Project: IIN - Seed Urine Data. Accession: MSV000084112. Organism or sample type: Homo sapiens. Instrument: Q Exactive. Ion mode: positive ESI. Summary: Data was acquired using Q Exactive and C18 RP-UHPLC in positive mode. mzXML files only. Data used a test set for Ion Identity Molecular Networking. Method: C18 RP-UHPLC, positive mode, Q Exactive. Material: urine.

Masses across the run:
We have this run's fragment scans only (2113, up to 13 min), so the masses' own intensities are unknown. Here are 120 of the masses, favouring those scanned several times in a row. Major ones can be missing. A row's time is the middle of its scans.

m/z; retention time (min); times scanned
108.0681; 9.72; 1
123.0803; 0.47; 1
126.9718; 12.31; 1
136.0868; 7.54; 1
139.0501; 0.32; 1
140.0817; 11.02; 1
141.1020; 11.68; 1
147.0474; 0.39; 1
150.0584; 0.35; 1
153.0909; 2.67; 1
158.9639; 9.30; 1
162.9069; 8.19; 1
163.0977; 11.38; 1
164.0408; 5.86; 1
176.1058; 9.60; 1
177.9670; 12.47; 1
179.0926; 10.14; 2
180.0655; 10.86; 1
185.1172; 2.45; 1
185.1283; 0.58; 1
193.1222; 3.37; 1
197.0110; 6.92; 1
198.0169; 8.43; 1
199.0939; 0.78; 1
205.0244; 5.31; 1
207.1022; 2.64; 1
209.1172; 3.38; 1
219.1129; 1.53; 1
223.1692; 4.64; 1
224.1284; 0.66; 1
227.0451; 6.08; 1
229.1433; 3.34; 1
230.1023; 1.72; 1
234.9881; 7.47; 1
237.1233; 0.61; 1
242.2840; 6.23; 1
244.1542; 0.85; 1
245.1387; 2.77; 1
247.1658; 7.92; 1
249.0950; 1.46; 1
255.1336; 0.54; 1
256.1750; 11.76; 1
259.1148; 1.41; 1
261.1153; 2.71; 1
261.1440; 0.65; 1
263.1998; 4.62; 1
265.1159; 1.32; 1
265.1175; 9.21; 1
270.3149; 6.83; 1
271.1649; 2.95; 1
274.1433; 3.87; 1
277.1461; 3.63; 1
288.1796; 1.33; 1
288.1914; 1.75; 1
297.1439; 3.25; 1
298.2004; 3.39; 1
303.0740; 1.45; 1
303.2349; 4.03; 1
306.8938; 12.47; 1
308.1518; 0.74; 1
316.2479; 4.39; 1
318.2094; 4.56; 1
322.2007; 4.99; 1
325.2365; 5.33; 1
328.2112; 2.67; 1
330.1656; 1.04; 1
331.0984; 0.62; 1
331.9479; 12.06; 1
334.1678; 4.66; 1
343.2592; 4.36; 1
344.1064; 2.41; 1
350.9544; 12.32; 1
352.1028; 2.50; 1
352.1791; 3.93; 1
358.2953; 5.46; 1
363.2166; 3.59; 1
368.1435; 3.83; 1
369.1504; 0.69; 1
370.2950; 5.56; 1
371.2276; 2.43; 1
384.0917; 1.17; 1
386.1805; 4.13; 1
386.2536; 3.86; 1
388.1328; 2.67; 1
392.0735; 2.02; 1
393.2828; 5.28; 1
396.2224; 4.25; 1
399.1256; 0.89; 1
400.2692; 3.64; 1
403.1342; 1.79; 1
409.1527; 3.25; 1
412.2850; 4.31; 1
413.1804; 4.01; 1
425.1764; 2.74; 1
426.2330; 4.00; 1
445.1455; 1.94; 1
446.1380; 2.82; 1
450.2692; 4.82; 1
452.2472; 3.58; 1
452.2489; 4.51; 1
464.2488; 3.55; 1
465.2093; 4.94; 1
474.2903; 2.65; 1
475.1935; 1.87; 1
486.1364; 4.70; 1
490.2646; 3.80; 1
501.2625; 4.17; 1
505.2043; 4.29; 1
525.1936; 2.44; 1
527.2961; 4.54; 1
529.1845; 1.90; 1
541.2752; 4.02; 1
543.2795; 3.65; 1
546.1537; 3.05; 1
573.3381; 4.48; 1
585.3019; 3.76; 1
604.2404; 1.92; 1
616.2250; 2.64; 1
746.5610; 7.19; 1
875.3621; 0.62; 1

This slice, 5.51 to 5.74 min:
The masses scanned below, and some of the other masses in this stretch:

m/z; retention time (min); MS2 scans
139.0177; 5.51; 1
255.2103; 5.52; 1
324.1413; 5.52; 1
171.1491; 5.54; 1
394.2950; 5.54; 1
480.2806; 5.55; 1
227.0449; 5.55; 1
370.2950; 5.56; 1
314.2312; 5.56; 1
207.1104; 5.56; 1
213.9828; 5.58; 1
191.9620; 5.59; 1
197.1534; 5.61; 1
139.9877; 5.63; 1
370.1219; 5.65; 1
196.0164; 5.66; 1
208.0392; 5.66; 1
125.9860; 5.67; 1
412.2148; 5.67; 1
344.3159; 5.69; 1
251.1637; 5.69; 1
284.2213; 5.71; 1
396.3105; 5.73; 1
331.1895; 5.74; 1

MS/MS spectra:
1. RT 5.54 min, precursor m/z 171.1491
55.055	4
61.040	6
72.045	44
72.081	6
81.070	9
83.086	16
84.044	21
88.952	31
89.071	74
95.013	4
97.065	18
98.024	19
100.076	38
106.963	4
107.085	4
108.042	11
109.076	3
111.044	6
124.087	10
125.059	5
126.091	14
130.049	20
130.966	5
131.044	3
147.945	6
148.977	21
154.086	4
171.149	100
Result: [M+H]+ of C9H18N2O; a weak lead is 3-Cyclohexyl-1,1-dimethylurea, CN(C)C(=O)NC1CCCCC1 or something close to it.
Peak formulas, by exact mass:
55.055: C4H7+ loss of C5H12N2O
72.045: C3H6NO+ loss of C6H13N
72.081: C4H10N+ loss of C5H9NO
81.070: C6H9+ loss of C3H10N2O
83.086: C6H11+ loss of C3H8N2O
84.044: C4H6NO+ loss of C5H13N
89.071: C3H9N2O+ loss of C6H10
97.065: C6H9O+ loss of C3H10N2
100.076: C5H10NO+ loss of C4H9N
107.085: C8H11+
109.076: C6H9N2+
126.091: C7H12NO+ loss of C2H7N
171.149: C9H19N2O+ precursor
Chance of each structure for C9H18N2O [M+H]+:
3-Cyclohexyl-1,1-dimethylurea, CN(C)C(=O)NC1CCCCC1: 0.42
not listed: 0.58

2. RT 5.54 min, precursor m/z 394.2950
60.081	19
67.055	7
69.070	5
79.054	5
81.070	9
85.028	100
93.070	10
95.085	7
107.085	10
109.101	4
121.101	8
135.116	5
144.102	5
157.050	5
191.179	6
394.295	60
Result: Ion formula C23H40NO4+; adduct and structure open. Likely class: Fatty Acyls.
Peak formulas, by exact mass:
60.081: C3H10N+
67.055: C5H7+
69.070: C5H9+
79.054: C6H7+
81.070: C6H9+
85.028: C4H5O2+
93.070: C7H9+
95.085: C7H11+
107.085: C8H11+
109.101: C8H13+
121.101: C9H13+
135.116: C10H15+
144.102: C7H14NO2+
157.050: C7H9O4+
191.179: C14H23+
394.295: C23H40NO4+ precursor

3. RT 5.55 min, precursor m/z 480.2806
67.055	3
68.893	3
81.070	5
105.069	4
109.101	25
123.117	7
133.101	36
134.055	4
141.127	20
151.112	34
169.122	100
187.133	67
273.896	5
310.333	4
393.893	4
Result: Ion C22H42NO10+, likely [M+NH4]+ of C22H38O10; structure open. Likely class: Fatty Acyls.
Peak formulas, by exact mass:
81.070: C6H9+
105.069: C8H9+
109.101: C8H13+
123.117: C9H15+
133.101: C10H13+
141.127: C9H17O+
151.112: C10H15O+
169.122: C10H17O2+
187.133: C10H19O3+

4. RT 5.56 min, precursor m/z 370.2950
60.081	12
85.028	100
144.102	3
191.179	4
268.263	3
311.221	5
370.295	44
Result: CAR 14:1, C21H39NO4, [M+H]+; acylcarnitine by its class-specific fragments.
Peak formulas, by exact mass:
60.081: C3H10N+
85.028: C4H5O2+
311.221: C18H31O4+ loss of C3H9N
370.295: C21H40NO4+ precursor

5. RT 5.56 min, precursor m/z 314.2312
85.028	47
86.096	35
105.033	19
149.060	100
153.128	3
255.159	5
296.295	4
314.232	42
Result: [M+H]+ of CAR 10:1, C17H31NO4 (rule-based lipid annotation). The chain is known only by its carbons and double bonds.
Peak formulas, by exact mass:
85.028: C4H5O2+
86.096: C5H12N+
105.033: C7H5O+
149.060: C9H9O2+
255.159: C14H23O4+ loss of C3H9N
314.232: C17H32NO4+ precursor

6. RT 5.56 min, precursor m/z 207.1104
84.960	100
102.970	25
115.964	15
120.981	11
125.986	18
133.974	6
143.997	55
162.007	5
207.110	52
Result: Ion formula probably C9H16N2NaO2+. This ion alone may not settle the call. Much of the strong signal is not assigned to this ion.

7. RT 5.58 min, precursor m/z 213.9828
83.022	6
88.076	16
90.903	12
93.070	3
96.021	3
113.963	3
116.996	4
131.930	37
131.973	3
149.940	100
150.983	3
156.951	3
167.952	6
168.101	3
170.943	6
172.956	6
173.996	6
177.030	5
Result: Likely inorganic or metal-containing ion.

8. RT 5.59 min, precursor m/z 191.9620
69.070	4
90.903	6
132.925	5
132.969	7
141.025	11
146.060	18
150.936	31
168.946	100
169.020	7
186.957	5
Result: Reads as iron adduct ion (FeC3H7N3OCl+).

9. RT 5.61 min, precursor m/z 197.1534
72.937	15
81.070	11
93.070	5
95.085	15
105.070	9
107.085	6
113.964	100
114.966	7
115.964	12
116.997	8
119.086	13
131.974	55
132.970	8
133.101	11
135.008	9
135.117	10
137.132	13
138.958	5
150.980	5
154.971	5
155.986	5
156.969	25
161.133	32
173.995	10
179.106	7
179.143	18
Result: Ion C12H21O2+, likely [M+H]+ of C12H20O2; structure open. Much of the strong signal is not assigned to this ion.

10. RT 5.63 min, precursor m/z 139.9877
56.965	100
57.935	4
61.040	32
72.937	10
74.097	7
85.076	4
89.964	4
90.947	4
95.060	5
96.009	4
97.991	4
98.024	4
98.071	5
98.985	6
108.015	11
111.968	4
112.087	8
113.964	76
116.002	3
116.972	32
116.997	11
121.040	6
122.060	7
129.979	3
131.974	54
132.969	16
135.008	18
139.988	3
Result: Likely inorganic or metal-containing ion. This scan alone may not settle the call.

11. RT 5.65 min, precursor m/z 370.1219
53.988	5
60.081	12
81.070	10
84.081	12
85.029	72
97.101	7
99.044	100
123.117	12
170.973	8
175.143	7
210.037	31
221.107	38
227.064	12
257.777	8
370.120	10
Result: Formula candidates: C19H20N3O3S+ 0.89. Top candidate: [M+H]+ of C19H19N3O3S. If C19H20N3O3S+: assigned ions: 227.064 C13H11N2S+, 221.107 C15H13N2+, 210.037 C13H8NS+, 123.117 C9H15+, 99.044 C5H7O2+, 97.101 C7H13+, 85.029 C4H5O2+, 84.081 C5H10N+, 81.070 C6H9+, 60.081 C3H10N+.

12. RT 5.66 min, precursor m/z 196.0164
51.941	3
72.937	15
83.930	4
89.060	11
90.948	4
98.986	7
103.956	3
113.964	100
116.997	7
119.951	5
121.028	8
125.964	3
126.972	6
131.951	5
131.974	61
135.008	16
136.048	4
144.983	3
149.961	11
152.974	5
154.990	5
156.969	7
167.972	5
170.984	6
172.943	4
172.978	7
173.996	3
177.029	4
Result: Likely inorganic or metal-containing ion.

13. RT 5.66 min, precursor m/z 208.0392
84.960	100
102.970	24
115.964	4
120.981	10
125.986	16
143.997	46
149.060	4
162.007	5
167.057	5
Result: Reads as calcium adduct ion (CaC7H10N3O2+).

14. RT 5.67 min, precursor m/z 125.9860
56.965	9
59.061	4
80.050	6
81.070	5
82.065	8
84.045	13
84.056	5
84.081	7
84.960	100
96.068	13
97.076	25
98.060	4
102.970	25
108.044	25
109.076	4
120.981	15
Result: No annotation.

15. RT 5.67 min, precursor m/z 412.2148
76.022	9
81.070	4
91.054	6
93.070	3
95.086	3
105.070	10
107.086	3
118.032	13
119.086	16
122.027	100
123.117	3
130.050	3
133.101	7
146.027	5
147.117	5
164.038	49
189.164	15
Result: Ion C21H34NO5S+, likely [M+H]+ of C21H33NO5S; structure open. Likely class: Carboxylic acids and derivatives.
Peak formulas, by exact mass:
76.022: C2H6NS+
81.070: C6H9+
91.054: C7H7+
105.070: C8H9+
118.032: C4H8NOS+
119.086: C9H11+
122.027: C3H8NO2S+
133.101: C10H13+
146.027: C5H8NO2S+
147.117: C11H15+
164.038: C5H10NO3S+
189.164: C14H21+
Chance of each structure for C21H33NO5S [M+H]+:
CCCCCCCC=CC=CC=CC(CC(=O)O)SCC(NC(C)=O)C(=O)O (in silico): 0.14
CCCCCC=CC=CC=CC(CCCC(=O)O)SCC(NC(C)=O)C(=O)O (in silico): 0.03
not listed: 0.83

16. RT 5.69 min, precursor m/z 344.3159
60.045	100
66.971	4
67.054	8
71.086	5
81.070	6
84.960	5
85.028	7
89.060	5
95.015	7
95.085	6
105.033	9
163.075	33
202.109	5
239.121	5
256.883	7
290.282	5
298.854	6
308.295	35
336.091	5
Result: A weak lead: Cer 20:0;O2, C20H41NO3, [M+H]+.
Peak formulas, by exact mass:
60.045: C2H6NO+
67.054: C5H7+
71.086: C5H11+
81.070: C6H9+
85.028: C4H5O2+
95.085: C7H11+
308.295: C20H38NO+ loss of 2 H2O

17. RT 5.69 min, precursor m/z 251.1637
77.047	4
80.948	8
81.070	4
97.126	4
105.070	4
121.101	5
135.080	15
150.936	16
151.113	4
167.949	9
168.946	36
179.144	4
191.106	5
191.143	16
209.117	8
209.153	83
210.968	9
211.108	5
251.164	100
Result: Ion C15H23O3+, likely [M+H]+ of C15H22O3; structure open.
Peak formulas, by exact mass:
81.070: C6H9+ loss of C9H14O3
105.070: C8H9+ loss of C7H14O3
121.101: C9H13+ loss of C6H10O3
135.080: C9H11O+ loss of C6H12O2
151.113: C10H15O+ loss of C5H8O2
179.144: C12H19O+ loss of C3H4O2
191.106: C12H15O2+ loss of C3H8O
191.143: C13H19O+ loss of C2H4O2
209.117: C12H17O3+ loss of C3H6
209.153: C13H21O2+ loss of C2H2O
251.164: C15H23O3+ precursor

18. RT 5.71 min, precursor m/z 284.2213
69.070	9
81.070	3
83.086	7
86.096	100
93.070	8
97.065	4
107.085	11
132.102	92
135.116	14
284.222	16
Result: Ion C16H30NO3+, likely [M+H]+ of C16H29NO3; structure open.
Peak formulas, by exact mass:
69.070: C5H9+
83.086: C6H11+
86.096: C5H12N+ loss of C11H18O3
93.070: C7H9+ loss of C9H21NO3
97.065: C6H9O+ loss of C10H21NO2
107.085: C8H11+ loss of C8H19NO3
132.102: C6H14NO2+ loss of C10H16O
135.116: C10H15+ loss of C6H15NO3
284.222: C16H30NO3+ precursor

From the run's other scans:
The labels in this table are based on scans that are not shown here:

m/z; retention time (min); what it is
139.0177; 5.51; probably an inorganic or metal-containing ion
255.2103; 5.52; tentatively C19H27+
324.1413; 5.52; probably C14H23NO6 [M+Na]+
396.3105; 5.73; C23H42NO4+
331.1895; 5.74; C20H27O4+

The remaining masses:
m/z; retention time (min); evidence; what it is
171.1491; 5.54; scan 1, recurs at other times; tentatively 3-Cyclohexyl-1,1-dimethylurea or an isomer, C9H18N2O [M+H]+ (perhaps background, or a peak's tail)
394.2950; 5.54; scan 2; C23H40NO4+
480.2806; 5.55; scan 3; probably C22H38O10 [M+NH4]+
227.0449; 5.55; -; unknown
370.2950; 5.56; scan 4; CAR 14:1, C21H39NO4 [M+H]+
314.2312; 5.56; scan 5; CAR 10:1, C17H31NO4 [M+H]+
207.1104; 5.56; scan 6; tentatively C9H16N2NaO2+ (the spectrum may be mixed)
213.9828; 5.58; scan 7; probably an inorganic or metal-containing ion
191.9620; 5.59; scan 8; probably an iron adduct ion
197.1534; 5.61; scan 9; probably C12H20O2 [M+H]+ (the spectrum may be mixed)
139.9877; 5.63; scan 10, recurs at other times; probably an inorganic or metal-containing ion (perhaps background, or a peak's tail)
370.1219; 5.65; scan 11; unknown
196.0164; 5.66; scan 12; probably an inorganic or metal-containing ion
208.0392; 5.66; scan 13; probably a calcium adduct ion
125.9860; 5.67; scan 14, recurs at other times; unknown (perhaps background, or a peak's tail)
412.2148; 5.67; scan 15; probably C21H33NO5S [M+H]+
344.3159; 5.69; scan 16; tentatively Cer 20:0;O2, C20H41NO3 [M+H]+
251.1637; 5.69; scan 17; probably C15H22O3 [M+H]+
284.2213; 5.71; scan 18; probably C16H29NO3 [M+H]+